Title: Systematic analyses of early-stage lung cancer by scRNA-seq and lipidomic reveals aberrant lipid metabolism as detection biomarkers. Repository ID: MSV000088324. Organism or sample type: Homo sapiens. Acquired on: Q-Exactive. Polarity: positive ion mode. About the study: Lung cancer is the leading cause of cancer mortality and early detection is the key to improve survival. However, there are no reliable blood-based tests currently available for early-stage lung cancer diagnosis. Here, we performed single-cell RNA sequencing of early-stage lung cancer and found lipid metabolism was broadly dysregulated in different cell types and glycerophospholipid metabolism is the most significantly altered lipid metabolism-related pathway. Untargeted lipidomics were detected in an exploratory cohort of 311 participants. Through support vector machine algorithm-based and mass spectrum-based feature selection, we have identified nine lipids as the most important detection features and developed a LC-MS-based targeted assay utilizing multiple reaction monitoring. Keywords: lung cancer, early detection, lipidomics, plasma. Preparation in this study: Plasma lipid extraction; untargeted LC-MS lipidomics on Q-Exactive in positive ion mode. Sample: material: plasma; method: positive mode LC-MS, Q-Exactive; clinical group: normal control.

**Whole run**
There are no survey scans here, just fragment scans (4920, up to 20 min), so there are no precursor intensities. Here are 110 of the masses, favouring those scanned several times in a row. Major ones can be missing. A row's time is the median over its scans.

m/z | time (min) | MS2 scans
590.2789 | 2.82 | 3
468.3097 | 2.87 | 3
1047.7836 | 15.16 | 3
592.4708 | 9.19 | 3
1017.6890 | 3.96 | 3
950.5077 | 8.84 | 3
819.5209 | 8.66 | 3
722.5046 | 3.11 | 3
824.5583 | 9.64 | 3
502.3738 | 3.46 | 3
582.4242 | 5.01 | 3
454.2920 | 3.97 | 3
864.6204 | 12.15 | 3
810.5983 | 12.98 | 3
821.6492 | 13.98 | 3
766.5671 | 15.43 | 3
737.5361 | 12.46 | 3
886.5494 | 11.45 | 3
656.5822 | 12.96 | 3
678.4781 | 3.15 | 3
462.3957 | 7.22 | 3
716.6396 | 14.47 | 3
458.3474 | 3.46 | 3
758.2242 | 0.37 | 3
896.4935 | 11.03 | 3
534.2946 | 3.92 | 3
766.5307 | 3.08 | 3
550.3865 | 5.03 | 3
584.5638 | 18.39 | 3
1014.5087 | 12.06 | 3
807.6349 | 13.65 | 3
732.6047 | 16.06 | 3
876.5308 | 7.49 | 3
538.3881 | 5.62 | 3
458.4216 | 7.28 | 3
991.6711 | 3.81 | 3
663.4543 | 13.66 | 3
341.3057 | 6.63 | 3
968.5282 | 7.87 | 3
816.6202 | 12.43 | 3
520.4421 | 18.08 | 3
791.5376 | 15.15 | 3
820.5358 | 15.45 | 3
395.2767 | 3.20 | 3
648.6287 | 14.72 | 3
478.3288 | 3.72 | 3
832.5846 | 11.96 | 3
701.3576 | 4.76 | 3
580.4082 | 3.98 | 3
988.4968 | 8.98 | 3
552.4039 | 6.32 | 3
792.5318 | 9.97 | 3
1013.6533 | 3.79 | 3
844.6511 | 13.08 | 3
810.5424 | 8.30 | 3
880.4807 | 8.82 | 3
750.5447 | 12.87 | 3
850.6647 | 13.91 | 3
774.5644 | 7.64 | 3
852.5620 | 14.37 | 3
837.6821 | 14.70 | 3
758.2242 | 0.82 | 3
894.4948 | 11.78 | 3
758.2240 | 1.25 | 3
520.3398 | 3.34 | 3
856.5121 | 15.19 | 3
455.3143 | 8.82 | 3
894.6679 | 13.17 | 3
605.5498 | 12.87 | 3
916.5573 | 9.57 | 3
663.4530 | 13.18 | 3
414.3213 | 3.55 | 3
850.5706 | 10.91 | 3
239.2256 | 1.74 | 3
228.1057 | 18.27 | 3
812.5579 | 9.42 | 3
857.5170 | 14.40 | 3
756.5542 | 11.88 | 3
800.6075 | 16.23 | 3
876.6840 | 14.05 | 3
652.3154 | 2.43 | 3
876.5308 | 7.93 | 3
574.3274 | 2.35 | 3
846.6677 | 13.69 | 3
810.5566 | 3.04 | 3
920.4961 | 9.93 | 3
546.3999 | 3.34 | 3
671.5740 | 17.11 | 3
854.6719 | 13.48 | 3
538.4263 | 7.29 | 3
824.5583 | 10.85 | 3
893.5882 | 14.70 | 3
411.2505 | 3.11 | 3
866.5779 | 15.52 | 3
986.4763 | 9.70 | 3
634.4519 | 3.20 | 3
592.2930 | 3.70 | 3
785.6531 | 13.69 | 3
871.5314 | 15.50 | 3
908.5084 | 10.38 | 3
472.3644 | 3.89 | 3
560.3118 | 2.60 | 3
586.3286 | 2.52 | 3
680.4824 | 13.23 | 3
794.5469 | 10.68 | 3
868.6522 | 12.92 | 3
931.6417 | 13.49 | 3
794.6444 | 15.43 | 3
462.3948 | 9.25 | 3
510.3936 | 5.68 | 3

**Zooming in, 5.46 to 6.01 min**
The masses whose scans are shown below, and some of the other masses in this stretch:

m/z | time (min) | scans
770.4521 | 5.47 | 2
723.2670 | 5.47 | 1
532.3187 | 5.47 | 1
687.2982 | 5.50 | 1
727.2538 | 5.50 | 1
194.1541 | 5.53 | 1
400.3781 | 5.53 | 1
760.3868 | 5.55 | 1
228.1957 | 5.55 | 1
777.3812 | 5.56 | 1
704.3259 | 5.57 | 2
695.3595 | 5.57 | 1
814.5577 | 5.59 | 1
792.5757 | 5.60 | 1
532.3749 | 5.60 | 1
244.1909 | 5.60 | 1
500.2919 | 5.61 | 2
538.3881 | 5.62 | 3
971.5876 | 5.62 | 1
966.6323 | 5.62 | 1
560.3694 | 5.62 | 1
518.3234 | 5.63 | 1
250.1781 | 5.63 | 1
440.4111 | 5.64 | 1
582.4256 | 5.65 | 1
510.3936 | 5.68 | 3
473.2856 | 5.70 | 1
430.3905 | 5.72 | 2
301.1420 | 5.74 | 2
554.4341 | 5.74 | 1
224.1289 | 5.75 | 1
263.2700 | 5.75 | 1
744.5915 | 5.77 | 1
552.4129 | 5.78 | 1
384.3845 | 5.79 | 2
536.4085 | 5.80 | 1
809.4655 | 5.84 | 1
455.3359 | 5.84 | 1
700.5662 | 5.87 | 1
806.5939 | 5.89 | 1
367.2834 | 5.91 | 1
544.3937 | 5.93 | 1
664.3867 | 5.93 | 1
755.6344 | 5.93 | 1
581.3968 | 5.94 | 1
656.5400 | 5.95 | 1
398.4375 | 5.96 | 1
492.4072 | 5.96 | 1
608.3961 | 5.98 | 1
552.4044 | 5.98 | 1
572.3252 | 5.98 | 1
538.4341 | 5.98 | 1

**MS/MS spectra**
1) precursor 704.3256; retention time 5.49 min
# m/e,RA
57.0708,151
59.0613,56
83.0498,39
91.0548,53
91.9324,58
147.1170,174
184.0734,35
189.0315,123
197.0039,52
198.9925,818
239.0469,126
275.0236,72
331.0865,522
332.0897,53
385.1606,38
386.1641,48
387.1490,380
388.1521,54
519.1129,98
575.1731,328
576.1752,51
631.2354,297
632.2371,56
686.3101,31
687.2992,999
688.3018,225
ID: Ranked ion formulas (unconfirmed): C38H44F2N5O6+ 0.88. Under C38H44F2N5O6+: fragment formulas: 687.2992 C38H41F2N4O6+, 631.2354 C34H33F2N4O6+, 575.1731 C30H25F2N4O6+, 519.1129 C26H17F2N4O6+, 147.1170 C11H15+, 59.0613 C2H7N2+, 57.0708 C4H9+. Mass differences fit NH3 to 687.2992.

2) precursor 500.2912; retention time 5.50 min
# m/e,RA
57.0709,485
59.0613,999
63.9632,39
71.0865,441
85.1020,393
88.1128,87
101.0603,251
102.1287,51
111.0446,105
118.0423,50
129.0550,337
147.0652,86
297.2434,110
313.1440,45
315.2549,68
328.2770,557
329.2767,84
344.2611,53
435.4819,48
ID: Ranked ion formulas (unconfirmed): C31H38N3O3+ 0.20. By mass alone: 102.1287 C6H16N+, 88.1128 C5H14N+, 85.1020 C6H13+, 71.0865 C5H11+, 59.0613 C2H7N2+, 57.0709 C4H9+.

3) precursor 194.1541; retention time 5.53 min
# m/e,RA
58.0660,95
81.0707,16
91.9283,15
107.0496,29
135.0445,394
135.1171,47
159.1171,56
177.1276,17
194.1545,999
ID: Likely formula C12H19NO ([M+H]+, ion C12H20NO+).

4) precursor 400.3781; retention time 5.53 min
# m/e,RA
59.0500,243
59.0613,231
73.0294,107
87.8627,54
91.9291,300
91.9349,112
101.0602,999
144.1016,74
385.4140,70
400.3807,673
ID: Ion formula probably C24H50NO3+. Confidence 0.50.
Annotated peaks: 59.0500 = C3H7O+ | 73.0294 = C3H5O2+ | 101.0602 = C5H9O2+ | 144.1016 = C7H14NO2+ | 400.3807 = precursor

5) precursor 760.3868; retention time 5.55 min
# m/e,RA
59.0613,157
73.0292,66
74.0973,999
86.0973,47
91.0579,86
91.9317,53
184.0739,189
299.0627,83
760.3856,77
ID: By mass alone: 74.0973 C4H12N+, 73.0292 C3H5O2+, 59.0613 C2H7N2+.

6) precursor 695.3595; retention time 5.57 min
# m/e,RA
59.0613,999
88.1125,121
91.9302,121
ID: Ion formula probably C35H57N2O8P2+. This ion alone may not settle the call. Confidence 0.65.
Annotated peaks: 59.0613 = C2H7N2+ | 88.1125 = C5H14N+

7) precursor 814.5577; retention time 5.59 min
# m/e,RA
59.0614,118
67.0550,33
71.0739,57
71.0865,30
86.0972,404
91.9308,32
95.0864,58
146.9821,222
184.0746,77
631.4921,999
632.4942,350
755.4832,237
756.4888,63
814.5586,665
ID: Likely the lipid PC 34:1;O2 (C42H82NO10P, [M+Na]+). Confidence 0.79.
Annotated peaks: 86.0972 = C5H12N+ | 95.0864 = C7H11+ | 146.9821 = C2H5NaO4P+ | 755.4832 = C39H73NaO10P+ (C3H9N lost) | 814.5586 = precursor

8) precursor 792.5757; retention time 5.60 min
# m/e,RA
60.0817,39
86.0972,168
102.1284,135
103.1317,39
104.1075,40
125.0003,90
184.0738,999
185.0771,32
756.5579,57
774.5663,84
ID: Elutes with scan 7, and the two masses fit one molecule, C42H82NO10P, as [M+Na]+ there and [M+H]+ here. Lipid PC 34:1;O2 (C42H82NO10P, [M+H]+); chains and positions are not fixed. Confidence 0.94.
Annotated peaks: 86.0972 = C5H12N+ | 102.1284 = C6H16N+ | 104.1075 = C5H14NO+ | 125.0003 = C2H6O4P+ | 756.5579 = C42H79NO8P+ (2 H2O lost) | 774.5663 = C42H81NO9P+ (H2O lost)

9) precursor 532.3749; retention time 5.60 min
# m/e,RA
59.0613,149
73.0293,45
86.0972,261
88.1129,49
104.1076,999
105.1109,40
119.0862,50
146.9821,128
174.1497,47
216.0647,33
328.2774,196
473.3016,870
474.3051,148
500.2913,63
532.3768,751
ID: C26H56NO6P, seen as [M+Na]+: LPC O-18:0. Belongs to ether lysophosphatidylcholine.
Annotated peaks: 86.0972 = C5H12N+ | 104.1076 = C5H14NO+ | 146.9821 = C2H5NaO4P+ | 473.3016 = C23H47NaO6P+ (C3H9N lost) | 532.3768 = precursor

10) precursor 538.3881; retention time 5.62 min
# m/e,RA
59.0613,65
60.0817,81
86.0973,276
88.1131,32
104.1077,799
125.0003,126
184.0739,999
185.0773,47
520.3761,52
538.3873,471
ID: lysophosphatidylcholine; LPC 19:0; C27H56NO7P; [M+H]+.
Annotated peaks: 60.0817 = C3H10N+ | 86.0973 = C5H12N+ | 104.1077 = C5H14NO+ | 125.0003 = C2H6O4P+ | 520.3761 = C27H55NO6P+ (H2O lost) | 538.3873 = precursor

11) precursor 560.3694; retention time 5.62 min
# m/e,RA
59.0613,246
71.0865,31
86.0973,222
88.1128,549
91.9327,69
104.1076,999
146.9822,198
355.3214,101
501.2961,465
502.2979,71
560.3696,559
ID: Elutes with scan 10, and the two masses fit one molecule, C27H56NO7P, as [M+H]+ there and [M+Na]+ here. Tentatively the lipid LPC 19:0 (C27H56NO7P, [M+Na]+). Confidence 0.59.
Annotated peaks: 86.0973 = C5H12N+ | 88.1128 = C5H14N+ | 104.1076 = C5H14NO+ | 146.9822 = C2H5NaO4P+ | 355.3214 = C22H43O3+ | 501.2961 = C24H47NaO7P+ (C3H9N lost) | 560.3696 = precursor

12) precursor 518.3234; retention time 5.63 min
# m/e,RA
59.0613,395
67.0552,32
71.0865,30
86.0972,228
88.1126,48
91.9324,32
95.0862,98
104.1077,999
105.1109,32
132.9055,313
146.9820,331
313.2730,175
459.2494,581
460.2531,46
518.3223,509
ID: Tentatively the lipid LPC 16:0 (C24H50NO7P, [M+Na]+). Confidence 0.70.
Annotated peaks: 86.0972 = C5H12N+ | 88.1126 = C5H14N+ | 95.0862 = C7H11+ | 104.1077 = C5H14NO+ | 146.9820 = C2H5NaO4P+ | 313.2730 = C19H37O3+ | 459.2494 = C21H41NaO7P+ (C3H9N lost) | 518.3223 = precursor

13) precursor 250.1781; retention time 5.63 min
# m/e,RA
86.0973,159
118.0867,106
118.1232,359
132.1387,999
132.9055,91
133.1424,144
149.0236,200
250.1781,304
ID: Likely formula C13H25NO2 ([M+Na]+, ion C13H25NNaO2+). This ion alone may not settle the call. Confidence 0.70.
Annotated peaks: 86.0973 = C5H12N+ (C8H13NaO2 lost) | 118.0867 = C5H12NO2+ (C8H13Na lost) | 118.1232 = C6H16NO+ (C7H9NaO lost) | 132.1387 = C7H18NO+ (C6H7NaO lost) | 250.1781 = precursor

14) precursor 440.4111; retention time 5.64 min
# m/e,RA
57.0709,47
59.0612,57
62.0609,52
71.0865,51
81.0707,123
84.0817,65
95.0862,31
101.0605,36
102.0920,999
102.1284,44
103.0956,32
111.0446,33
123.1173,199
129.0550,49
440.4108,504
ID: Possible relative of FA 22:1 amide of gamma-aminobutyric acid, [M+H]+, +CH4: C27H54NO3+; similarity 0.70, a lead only. Ranked ion formulas (unconfirmed): C27H54NO3+ 0.66. The first would be C27H53NO3 as [M+H]+. Under C27H54NO3+: assigned ions: 129.0550 C6H9O3+, 123.1173 C9H15+, 102.1284 C6H16N+, 102.0920 C5H12NO+, 84.0817 C5H10N+, 81.0707 C6H9+, 71.0865 C5H11+, 62.0609 C2H8NO+, 57.0709 C4H9+.

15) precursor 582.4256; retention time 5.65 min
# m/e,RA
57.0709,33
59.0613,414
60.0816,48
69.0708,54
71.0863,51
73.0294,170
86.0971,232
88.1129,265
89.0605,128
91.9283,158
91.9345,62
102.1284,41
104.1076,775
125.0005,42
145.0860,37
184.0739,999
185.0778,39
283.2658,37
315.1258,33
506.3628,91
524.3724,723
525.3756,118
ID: By mass alone: 104.1076 C5H14NO+, 89.0605 C4H9O2+, 88.1129 C5H14N+, 86.0971 C5H12N+, 73.0294 C3H5O2+, 71.0863 C5H11+, 69.0708 C5H9+, 59.0613 C2H7N2+.

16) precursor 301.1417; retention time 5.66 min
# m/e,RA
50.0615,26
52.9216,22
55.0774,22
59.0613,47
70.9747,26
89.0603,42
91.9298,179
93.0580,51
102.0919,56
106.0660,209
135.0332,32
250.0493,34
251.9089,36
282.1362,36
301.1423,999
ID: By mass alone: 106.0660 C7H8N+, 89.0603 C4H9O2+, 59.0613 C2H7N2+.

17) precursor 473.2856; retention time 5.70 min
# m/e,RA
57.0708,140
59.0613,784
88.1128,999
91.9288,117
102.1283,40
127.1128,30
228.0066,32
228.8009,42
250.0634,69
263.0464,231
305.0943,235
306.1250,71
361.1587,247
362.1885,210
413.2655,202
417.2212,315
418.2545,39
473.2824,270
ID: Mass differences fit C2H4O2 to 413.2655. By mass alone: 88.1128 C5H14N+, 59.0613 C2H7N2+, 57.0708 C4H9+.

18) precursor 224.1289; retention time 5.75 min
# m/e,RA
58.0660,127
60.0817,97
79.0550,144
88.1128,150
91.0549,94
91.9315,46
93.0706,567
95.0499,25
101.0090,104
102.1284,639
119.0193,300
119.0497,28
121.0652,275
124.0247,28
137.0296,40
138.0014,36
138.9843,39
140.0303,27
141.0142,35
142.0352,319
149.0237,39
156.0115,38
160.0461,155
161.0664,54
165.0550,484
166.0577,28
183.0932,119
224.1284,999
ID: The ion is C12H18NO3+. Confidence 1.00.
Annotated peaks: 58.0660 = C3H8N+ (C9H10O3 lost) | 60.0817 = C3H10N+ (C9H8O3 lost) | 79.0550 = C6H7+ (C6H11NO3 lost) | 88.1128 = C5H14N+ (C7H4O3 lost) | 91.0549 = C7H7+ (C5H11NO3 lost) | 93.0706 = C7H9+ (C5H9NO3 lost) | 119.0497 = C8H7O+ (C4H11NO2 lost) | 121.0652 = C8H9O+ (C4H9NO2 lost) | 165.0550 = C9H9O3+ (C3H9N lost) | 224.1284 = precursor

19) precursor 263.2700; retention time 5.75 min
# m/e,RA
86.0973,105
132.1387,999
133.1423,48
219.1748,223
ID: Ion formula probably C14H35N2O2+. Confidence 0.78.
Annotated peaks: 86.0973 = C5H12N+ | 132.1387 = C7H18NO+ (C7H17NO lost)

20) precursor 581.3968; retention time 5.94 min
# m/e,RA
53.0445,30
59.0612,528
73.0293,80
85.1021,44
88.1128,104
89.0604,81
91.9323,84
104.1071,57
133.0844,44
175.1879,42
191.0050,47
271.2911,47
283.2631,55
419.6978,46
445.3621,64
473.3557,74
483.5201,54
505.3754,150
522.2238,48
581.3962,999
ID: By mass alone: 104.1071 C5H14NO+, 89.0604 C4H9O2+, 88.1128 C5H14N+, 85.1021 C6H13+, 73.0293 C3H5O2+, 59.0612 C2H7N2+.

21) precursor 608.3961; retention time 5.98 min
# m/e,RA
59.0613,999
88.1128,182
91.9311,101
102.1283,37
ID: By mass alone: 88.1128 C5H14N+, 59.0613 C2H7N2+.

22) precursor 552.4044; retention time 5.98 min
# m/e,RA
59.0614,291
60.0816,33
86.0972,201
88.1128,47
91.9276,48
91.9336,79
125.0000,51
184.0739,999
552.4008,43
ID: Likely the lipid PC O-20:0 (C28H58NO7P, [M+H]+). This scan alone may not settle the call. Confidence 0.74.
Annotated peaks: 86.0972 = C5H12N+ | 88.1128 = C5H14N+ | 125.0000 = C2H6O4P+ | 552.4008 = precursor

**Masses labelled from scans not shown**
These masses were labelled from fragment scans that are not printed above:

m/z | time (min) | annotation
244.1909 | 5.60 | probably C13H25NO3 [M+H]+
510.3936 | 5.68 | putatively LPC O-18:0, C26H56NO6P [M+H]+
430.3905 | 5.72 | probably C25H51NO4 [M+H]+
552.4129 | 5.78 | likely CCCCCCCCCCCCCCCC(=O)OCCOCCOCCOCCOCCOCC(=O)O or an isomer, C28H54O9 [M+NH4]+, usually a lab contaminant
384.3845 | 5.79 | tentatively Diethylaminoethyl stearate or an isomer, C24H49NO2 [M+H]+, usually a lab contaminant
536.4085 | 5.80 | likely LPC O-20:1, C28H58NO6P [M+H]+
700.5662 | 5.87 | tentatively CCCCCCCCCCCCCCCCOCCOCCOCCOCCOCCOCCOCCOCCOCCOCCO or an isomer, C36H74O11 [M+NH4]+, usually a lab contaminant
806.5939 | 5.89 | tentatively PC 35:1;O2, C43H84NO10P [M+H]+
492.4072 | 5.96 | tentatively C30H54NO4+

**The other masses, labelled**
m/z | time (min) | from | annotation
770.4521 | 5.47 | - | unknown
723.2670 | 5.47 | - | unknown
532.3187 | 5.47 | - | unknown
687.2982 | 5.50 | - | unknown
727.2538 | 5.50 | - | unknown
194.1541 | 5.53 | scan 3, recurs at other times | probably C12H19NO [M+H]+ (perhaps background, or a peak's tail)
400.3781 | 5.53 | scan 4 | tentatively C24H50NO3+
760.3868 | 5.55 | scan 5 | unknown
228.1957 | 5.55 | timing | probably [M+H]+ of the molecule that gives 250.1781 (C13H25NO2)
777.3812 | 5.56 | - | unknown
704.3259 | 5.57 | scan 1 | unknown
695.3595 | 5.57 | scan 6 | tentatively C35H57N2O8P2+
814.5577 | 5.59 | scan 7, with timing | probably [M+Na]+ of the molecule that gives 792.5757 (PC 34:1;O2)
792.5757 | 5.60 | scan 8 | PC 34:1;O2, C42H82NO10P [M+H]+
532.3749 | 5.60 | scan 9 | putatively LPC O-18:0, C26H56NO6P [M+Na]+
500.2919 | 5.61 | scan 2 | unknown
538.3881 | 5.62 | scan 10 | LPC 19:0, C27H56NO7P [M+H]+
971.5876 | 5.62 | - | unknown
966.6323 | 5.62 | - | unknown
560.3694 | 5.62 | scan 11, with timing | probably [M+Na]+ of the molecule that gives 538.3881 (LPC 19:0)
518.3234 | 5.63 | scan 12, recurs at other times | tentatively LPC 16:0, C24H50NO7P [M+Na]+ (perhaps background, or a peak's tail)
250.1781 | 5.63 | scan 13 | probably C13H25NO2 [M+Na]+
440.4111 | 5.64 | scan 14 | unknown
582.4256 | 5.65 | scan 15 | unknown
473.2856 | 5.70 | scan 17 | unknown
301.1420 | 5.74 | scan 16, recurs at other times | unknown (perhaps background, or a peak's tail)
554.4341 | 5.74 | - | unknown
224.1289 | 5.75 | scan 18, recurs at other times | C12H18NO3+ (perhaps background, or a peak's tail)
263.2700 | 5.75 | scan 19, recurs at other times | tentatively C14H35N2O2+ (perhaps background, or a peak's tail)
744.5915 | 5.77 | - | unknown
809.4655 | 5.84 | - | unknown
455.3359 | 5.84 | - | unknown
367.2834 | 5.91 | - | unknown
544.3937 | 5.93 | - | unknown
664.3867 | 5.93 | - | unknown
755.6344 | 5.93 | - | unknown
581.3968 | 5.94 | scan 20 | unknown
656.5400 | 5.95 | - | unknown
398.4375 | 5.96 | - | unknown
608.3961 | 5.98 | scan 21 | unknown
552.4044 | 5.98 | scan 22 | likely PC O-20:0, C28H58NO7P [M+H]+
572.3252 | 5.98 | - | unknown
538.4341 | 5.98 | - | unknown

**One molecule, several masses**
- At 5.60 min, 2 masses probably come from one molecule, PC 34:1;O2 (C42H82NO10P): 792.5757 [M+H]+ and 814.5577 [M+Na]+.
- At 5.62 min, 2 masses probably come from one molecule, LPC 19:0 (C27H56NO7P): 538.3881 [M+H]+ and 560.3694 [M+Na]+.
- At 5.63 min, 2 masses probably come from one molecule, C13H25NO2: 250.1781 [M+Na]+ and 228.1957 [M+H]+.